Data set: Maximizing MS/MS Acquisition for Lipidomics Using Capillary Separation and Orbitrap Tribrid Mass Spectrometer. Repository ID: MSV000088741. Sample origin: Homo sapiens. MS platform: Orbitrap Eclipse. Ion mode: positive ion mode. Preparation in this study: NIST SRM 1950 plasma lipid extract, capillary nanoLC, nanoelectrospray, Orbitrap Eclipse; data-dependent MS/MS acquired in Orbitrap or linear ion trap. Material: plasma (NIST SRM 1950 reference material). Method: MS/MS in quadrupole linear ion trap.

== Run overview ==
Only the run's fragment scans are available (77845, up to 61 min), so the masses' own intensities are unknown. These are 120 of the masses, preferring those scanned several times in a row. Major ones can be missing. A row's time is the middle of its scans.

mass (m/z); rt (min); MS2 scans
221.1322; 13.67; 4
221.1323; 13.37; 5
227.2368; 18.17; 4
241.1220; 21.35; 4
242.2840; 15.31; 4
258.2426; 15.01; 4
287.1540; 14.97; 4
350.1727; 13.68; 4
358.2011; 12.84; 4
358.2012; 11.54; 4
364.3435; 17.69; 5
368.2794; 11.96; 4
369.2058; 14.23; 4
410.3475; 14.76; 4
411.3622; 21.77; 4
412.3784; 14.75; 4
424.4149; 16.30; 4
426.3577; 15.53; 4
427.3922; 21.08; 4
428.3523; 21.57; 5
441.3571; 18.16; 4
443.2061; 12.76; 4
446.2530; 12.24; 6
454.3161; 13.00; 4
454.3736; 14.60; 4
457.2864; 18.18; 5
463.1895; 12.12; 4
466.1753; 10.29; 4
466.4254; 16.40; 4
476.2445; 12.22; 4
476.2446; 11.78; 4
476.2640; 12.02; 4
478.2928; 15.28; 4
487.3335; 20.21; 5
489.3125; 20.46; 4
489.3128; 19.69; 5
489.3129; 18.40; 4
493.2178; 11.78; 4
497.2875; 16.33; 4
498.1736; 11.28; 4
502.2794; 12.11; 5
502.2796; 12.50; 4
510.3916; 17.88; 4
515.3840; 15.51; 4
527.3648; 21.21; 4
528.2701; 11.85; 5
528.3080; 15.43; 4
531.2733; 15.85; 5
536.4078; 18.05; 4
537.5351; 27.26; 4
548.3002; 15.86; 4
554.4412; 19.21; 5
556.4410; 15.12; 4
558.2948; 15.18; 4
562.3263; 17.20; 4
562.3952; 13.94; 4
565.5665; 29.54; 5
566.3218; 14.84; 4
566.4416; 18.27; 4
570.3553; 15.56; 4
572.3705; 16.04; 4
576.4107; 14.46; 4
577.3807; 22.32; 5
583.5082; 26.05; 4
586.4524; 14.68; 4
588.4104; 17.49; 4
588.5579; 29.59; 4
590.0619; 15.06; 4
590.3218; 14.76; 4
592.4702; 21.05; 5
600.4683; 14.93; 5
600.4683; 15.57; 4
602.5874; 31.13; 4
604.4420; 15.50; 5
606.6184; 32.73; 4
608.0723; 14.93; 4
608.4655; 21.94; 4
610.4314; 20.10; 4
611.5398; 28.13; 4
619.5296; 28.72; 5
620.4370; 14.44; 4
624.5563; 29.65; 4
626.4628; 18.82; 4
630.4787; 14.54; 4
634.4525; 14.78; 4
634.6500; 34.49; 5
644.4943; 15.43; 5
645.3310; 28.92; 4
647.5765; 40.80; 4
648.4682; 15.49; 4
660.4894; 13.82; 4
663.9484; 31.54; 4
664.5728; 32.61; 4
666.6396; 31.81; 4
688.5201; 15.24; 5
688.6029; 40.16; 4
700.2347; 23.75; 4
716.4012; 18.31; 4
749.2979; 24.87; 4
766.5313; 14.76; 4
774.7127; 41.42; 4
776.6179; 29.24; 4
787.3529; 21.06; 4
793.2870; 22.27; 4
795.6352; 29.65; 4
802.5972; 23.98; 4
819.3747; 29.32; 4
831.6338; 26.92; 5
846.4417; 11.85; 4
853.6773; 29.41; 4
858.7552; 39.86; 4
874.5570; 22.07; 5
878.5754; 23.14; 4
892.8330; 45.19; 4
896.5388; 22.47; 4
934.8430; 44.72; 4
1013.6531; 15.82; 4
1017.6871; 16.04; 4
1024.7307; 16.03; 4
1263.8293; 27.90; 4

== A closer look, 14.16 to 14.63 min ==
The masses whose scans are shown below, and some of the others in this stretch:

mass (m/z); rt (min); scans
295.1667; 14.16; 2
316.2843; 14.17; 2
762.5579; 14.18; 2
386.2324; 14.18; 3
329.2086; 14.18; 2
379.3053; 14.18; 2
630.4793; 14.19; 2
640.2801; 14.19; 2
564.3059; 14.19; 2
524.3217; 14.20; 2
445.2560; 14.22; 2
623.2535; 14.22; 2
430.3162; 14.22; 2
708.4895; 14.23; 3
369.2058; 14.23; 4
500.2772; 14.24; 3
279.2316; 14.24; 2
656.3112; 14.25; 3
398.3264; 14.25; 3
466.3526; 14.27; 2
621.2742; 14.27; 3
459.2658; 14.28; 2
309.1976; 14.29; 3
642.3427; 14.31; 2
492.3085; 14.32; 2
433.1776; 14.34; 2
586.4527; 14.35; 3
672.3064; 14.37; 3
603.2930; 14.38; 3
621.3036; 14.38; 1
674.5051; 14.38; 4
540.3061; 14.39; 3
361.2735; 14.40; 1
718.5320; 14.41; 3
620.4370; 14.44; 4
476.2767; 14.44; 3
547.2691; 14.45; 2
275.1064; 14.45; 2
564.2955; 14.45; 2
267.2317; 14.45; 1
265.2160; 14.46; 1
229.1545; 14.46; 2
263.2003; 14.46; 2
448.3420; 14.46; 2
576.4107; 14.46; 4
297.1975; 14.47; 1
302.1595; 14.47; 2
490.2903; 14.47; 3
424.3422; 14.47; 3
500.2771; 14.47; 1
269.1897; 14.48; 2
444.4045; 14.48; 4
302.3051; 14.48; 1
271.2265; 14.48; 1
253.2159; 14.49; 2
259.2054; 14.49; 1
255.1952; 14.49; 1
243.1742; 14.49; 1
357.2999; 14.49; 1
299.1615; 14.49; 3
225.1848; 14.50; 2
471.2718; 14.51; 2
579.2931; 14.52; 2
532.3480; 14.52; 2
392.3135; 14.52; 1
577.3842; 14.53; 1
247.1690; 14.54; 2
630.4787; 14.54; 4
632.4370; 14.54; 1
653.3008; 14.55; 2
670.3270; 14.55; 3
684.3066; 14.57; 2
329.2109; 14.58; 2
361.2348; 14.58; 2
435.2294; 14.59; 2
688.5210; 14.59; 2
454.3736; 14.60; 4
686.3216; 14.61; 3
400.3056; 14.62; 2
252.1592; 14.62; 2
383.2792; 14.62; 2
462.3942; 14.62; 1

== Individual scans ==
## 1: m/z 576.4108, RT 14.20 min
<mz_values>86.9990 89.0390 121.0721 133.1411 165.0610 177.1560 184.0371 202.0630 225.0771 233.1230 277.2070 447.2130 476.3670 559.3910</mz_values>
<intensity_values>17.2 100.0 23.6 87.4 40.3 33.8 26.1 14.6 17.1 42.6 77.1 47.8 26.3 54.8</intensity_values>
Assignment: The ion is C30H58NO9+. A better scan would help confirm this.

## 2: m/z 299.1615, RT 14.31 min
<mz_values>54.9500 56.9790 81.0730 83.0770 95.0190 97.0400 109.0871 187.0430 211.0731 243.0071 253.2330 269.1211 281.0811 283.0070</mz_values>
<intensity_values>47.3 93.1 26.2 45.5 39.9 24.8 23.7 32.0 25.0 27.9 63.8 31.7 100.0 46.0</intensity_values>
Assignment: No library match. Formula: undetermined.

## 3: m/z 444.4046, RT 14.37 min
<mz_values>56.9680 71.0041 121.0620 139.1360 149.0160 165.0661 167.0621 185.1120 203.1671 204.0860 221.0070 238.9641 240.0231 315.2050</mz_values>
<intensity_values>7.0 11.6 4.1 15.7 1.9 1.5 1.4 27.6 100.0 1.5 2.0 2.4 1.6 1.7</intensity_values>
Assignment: The ion is C26H54NO4+. Likely class: Fatty Acyls. A better scan would help confirm this.
Peak assignments:
  203.1671 C14H21N+•

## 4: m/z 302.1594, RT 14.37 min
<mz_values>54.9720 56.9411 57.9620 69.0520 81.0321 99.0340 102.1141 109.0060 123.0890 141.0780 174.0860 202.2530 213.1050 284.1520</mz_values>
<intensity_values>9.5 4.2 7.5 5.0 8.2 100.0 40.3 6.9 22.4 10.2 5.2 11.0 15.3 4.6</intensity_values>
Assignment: Tentative composition C14H24NO6+. A better scan would help confirm this. Much of the strong signal is not assigned to this ion.

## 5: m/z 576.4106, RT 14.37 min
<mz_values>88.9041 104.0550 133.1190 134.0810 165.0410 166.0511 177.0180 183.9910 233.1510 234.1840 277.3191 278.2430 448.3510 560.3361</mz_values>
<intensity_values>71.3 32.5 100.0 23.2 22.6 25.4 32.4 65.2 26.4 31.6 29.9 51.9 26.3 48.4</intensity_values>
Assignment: The ion is C30H58NO9+. A better scan would help confirm this. Much of the strong signal is not assigned to this ion.

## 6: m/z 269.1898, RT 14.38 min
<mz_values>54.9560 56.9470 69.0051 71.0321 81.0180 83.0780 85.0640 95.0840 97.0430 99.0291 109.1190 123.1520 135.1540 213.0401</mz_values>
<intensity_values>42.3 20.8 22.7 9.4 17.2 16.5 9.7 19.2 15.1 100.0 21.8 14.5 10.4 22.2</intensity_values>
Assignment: Tentative composition C19H25O+. This ion alone may not settle the call. Much of the strong signal is not assigned to this ion.

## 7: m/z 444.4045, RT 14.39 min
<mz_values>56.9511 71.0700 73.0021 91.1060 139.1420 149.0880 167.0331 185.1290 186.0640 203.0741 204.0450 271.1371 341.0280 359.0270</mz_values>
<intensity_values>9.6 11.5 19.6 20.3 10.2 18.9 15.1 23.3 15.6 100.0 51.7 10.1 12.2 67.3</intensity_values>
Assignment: Tentative composition C26H54NO4+. Much of the strong signal is not assigned to this ion.

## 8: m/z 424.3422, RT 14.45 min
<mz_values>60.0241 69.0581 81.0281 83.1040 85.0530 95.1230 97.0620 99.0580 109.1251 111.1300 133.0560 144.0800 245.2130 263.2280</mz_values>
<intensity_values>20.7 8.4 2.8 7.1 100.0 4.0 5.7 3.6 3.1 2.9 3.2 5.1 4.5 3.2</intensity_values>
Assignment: The ion is C25H46NO4+. A better scan would help confirm this.

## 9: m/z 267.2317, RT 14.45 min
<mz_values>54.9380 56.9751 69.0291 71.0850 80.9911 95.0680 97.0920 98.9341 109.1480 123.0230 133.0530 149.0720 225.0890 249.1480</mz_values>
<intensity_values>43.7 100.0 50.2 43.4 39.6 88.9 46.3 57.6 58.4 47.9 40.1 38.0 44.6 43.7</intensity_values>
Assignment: Tentative composition C17H31O2+. Much of the strong signal is not assigned to this ion.

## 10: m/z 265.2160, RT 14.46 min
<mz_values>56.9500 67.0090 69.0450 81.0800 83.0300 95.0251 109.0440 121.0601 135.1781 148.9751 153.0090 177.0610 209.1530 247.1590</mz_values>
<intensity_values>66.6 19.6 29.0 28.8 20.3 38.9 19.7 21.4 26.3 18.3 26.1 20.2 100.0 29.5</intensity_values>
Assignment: Tentative composition C17H29O2+. Much of the strong signal is not assigned to this ion.

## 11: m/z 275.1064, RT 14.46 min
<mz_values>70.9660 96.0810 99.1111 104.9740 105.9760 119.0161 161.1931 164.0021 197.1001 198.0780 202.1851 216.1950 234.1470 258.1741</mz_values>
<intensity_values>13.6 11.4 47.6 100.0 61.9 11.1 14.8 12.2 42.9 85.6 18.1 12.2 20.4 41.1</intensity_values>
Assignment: The ion is C19H15O2+. A better scan would help confirm this. Much of the strong signal is not assigned to this ion.

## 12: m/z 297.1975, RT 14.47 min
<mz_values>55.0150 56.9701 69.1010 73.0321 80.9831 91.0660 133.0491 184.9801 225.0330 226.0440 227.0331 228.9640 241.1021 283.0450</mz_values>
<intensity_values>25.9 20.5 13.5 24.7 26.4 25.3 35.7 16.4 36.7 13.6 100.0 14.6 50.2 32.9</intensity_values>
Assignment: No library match. Formula: undetermined.

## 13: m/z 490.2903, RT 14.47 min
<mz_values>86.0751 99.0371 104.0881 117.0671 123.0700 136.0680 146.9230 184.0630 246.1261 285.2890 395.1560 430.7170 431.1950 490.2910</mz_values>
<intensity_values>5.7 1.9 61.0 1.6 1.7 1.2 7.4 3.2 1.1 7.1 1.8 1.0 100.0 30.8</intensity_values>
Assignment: Tentative composition C22H46NNaO7P+. A better scan would help confirm this. Much of the strong signal is not assigned to this ion.

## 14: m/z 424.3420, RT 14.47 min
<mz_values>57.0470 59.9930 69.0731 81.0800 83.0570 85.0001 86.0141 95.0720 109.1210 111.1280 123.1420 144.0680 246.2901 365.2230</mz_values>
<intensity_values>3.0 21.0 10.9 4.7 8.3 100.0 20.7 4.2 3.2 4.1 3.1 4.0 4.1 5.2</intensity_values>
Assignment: Tentative composition C25H46NO4+. Much of the strong signal is not assigned to this ion.

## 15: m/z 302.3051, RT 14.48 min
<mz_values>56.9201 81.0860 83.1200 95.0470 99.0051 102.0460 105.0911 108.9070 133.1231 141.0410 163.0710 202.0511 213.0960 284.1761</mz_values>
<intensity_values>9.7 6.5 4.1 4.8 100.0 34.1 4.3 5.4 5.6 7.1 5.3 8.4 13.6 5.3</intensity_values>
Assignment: Tentative composition C18H40NO2+. Much of the strong signal is not assigned to this ion.

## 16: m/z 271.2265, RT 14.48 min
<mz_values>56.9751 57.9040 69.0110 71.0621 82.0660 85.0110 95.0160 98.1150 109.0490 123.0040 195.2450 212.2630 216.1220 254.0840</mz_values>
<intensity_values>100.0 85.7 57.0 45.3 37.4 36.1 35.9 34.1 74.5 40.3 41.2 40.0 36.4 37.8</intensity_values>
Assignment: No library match. Formula: undetermined.

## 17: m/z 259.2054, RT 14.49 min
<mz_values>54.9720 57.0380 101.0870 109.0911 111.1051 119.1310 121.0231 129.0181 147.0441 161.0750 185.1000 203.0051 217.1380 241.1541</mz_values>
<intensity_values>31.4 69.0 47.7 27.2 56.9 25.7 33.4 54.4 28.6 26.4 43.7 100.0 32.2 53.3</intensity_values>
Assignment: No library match. Formula: undetermined.

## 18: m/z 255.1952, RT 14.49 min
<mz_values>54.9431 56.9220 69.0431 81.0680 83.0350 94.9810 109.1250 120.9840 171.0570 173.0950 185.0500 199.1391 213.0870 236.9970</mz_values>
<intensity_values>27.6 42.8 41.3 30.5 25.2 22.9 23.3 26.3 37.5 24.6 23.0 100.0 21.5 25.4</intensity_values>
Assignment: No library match. Formula: undetermined.

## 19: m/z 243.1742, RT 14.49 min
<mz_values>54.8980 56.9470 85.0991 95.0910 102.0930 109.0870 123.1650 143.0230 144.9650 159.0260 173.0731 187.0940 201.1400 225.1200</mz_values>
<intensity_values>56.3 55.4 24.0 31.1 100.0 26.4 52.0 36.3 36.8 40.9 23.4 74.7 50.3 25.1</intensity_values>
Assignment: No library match. Formula: undetermined.

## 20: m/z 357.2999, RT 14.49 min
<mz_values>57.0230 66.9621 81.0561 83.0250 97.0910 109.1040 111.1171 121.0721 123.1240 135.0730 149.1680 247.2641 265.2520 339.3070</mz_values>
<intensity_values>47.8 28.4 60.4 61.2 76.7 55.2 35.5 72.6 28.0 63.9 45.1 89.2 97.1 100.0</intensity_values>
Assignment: Tentative composition C21H41O4+. Much of the strong signal is not assigned to this ion.

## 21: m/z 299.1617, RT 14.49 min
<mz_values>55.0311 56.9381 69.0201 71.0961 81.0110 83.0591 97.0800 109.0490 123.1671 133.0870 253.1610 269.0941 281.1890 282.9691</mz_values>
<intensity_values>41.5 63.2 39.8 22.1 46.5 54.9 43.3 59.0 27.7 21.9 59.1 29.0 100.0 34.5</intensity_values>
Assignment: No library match. Formula: undetermined.

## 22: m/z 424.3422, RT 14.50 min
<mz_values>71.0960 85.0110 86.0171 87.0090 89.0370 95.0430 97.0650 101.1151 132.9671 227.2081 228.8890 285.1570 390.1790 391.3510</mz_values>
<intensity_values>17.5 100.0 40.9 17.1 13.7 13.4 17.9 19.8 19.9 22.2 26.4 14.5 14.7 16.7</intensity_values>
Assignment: Tentative composition C25H46NO4+. Much of the strong signal is not assigned to this ion.

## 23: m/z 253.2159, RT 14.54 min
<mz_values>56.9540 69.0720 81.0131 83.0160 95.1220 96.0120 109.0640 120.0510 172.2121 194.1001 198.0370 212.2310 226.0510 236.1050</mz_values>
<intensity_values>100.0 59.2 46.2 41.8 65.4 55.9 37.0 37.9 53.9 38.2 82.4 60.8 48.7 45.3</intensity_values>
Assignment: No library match. Formula: undetermined.

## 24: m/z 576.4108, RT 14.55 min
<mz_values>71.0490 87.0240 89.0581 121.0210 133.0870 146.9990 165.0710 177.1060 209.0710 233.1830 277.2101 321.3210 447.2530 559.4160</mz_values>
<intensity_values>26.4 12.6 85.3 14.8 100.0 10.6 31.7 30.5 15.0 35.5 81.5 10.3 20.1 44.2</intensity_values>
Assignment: Tentative composition C30H58NO9+. Much of the strong signal is not assigned to this ion.

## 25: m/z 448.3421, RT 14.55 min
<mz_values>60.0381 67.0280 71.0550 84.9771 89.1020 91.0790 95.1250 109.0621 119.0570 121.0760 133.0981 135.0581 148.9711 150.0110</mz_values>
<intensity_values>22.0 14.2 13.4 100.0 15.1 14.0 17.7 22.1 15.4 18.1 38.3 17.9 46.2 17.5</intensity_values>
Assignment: Tentative composition C27H46NO4+. A better scan would help confirm this.

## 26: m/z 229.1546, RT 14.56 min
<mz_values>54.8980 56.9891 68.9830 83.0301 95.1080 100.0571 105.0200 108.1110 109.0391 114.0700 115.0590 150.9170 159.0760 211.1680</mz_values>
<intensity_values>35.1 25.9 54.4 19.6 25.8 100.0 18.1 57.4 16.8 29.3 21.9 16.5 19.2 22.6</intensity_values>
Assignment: Tentative composition C11H21N2O3+. A better scan would help confirm this.

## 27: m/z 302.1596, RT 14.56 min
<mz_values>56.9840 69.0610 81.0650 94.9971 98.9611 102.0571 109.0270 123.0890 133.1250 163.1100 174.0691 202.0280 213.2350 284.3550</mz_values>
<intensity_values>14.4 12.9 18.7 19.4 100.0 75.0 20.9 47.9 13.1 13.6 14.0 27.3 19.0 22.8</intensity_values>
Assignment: The ion is C14H24NO6+. A better scan would help confirm this. Much of the strong signal is not assigned to this ion.

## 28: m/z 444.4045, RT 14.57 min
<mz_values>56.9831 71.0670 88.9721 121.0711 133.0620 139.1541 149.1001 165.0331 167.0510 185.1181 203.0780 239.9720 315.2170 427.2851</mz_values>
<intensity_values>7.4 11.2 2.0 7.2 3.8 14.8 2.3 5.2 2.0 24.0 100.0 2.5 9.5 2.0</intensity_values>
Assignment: Tentative composition C26H54NO4+. Much of the strong signal is not assigned to this ion.

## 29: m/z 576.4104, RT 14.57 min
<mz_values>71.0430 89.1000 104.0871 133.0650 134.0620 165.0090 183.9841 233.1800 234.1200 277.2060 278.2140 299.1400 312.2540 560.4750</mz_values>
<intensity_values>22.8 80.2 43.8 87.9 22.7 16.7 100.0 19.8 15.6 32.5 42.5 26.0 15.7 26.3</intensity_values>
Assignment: Tentative composition C30H58NO9+. A better scan would help confirm this. Much of the strong signal is not assigned to this ion.

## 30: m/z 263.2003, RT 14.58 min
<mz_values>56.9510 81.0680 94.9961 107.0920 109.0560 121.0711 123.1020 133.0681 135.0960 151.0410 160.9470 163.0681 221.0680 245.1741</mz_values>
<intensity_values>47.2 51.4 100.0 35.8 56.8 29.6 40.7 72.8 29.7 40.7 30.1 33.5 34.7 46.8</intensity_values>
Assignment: Tentative composition C17H27O2+. Much of the strong signal is not assigned to this ion.

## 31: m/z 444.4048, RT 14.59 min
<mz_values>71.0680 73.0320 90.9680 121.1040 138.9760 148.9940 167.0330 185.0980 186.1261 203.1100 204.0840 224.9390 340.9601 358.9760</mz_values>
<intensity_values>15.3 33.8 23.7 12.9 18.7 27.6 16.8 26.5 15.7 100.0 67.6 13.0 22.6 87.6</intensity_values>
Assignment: The ion is C26H54NO4+. A better scan would help confirm this. Much of the strong signal is not assigned to this ion.

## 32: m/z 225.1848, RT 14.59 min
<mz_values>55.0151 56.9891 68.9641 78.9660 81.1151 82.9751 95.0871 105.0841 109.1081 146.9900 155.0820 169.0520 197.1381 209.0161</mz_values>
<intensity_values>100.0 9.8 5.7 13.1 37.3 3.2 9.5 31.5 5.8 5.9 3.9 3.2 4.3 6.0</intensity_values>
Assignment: Tentative composition C14H25O2+.

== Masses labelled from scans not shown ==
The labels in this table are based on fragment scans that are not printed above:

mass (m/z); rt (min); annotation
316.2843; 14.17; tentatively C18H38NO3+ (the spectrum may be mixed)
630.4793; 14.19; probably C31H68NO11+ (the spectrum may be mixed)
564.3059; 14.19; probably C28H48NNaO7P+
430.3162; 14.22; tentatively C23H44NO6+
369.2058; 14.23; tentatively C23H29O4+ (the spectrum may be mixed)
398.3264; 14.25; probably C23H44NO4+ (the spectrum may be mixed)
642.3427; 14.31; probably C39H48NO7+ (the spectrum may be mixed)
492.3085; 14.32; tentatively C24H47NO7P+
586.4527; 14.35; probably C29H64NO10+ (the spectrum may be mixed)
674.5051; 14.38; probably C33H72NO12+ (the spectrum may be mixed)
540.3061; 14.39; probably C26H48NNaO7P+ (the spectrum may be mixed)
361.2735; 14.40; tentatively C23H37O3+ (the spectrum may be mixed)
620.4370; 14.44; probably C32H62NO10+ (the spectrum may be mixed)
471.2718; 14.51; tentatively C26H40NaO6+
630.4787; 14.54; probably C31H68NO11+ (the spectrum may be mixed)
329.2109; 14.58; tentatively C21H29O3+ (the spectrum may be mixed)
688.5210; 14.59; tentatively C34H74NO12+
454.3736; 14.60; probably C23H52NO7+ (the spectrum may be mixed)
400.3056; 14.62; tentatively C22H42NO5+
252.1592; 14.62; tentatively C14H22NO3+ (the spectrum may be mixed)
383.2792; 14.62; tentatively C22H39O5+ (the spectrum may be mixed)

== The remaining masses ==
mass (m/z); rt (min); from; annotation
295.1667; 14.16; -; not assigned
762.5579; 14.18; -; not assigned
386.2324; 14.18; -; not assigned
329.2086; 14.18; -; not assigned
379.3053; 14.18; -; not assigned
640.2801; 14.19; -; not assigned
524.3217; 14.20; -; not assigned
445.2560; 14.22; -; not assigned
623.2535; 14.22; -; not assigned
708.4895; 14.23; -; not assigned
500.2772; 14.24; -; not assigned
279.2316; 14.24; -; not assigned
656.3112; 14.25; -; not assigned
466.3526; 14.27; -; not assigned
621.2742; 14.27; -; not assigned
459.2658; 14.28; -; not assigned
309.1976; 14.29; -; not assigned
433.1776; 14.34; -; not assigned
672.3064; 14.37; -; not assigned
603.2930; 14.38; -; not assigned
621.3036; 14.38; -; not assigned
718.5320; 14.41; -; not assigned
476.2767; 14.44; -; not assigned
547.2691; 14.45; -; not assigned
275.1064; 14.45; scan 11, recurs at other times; probably C19H15O2+ (the spectrum may be mixed) (perhaps background, or a peak's tail)
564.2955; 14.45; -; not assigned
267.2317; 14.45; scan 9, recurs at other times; tentatively C17H31O2+ (the spectrum may be mixed) (perhaps background, or a peak's tail)
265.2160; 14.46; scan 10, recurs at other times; tentatively C17H29O2+ (the spectrum may be mixed) (perhaps background, or a peak's tail)
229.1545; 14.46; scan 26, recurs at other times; tentatively C11H21N2O3+ (perhaps background, or a peak's tail)
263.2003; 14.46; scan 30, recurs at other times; tentatively C17H27O2+ (the spectrum may be mixed) (perhaps background, or a peak's tail)
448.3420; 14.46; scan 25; tentatively C27H46NO4+
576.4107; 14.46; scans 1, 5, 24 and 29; probably C30H58NO9+
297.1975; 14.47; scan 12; not assigned
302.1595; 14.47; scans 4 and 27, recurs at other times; tentatively C14H24NO6+ (the spectrum may be mixed) (perhaps background, or a peak's tail)
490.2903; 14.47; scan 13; tentatively C22H46NNaO7P+ (the spectrum may be mixed)
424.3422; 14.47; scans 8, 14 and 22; probably C25H46NO4+
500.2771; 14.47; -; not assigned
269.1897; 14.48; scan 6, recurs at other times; tentatively C19H25O+ (the spectrum may be mixed) (perhaps background, or a peak's tail)
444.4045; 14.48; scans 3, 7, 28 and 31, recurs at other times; probably C26H54NO4+ (perhaps background, or a peak's tail)
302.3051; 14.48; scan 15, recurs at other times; tentatively C18H40NO2+ (the spectrum may be mixed) (perhaps background, or a peak's tail)
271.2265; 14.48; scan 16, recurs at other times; not assigned (perhaps background, or a peak's tail)
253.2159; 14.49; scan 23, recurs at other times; not assigned (perhaps background, or a peak's tail)
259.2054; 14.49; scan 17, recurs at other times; not assigned (perhaps background, or a peak's tail)
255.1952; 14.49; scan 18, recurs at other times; not assigned (perhaps background, or a peak's tail)
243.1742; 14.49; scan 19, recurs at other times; not assigned (perhaps background, or a peak's tail)
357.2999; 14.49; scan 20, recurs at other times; tentatively C21H41O4+ (the spectrum may be mixed) (perhaps background, or a peak's tail)
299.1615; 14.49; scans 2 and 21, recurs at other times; not assigned (perhaps background, or a peak's tail)
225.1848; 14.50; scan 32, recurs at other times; tentatively C14H25O2+ (perhaps background, or a peak's tail)
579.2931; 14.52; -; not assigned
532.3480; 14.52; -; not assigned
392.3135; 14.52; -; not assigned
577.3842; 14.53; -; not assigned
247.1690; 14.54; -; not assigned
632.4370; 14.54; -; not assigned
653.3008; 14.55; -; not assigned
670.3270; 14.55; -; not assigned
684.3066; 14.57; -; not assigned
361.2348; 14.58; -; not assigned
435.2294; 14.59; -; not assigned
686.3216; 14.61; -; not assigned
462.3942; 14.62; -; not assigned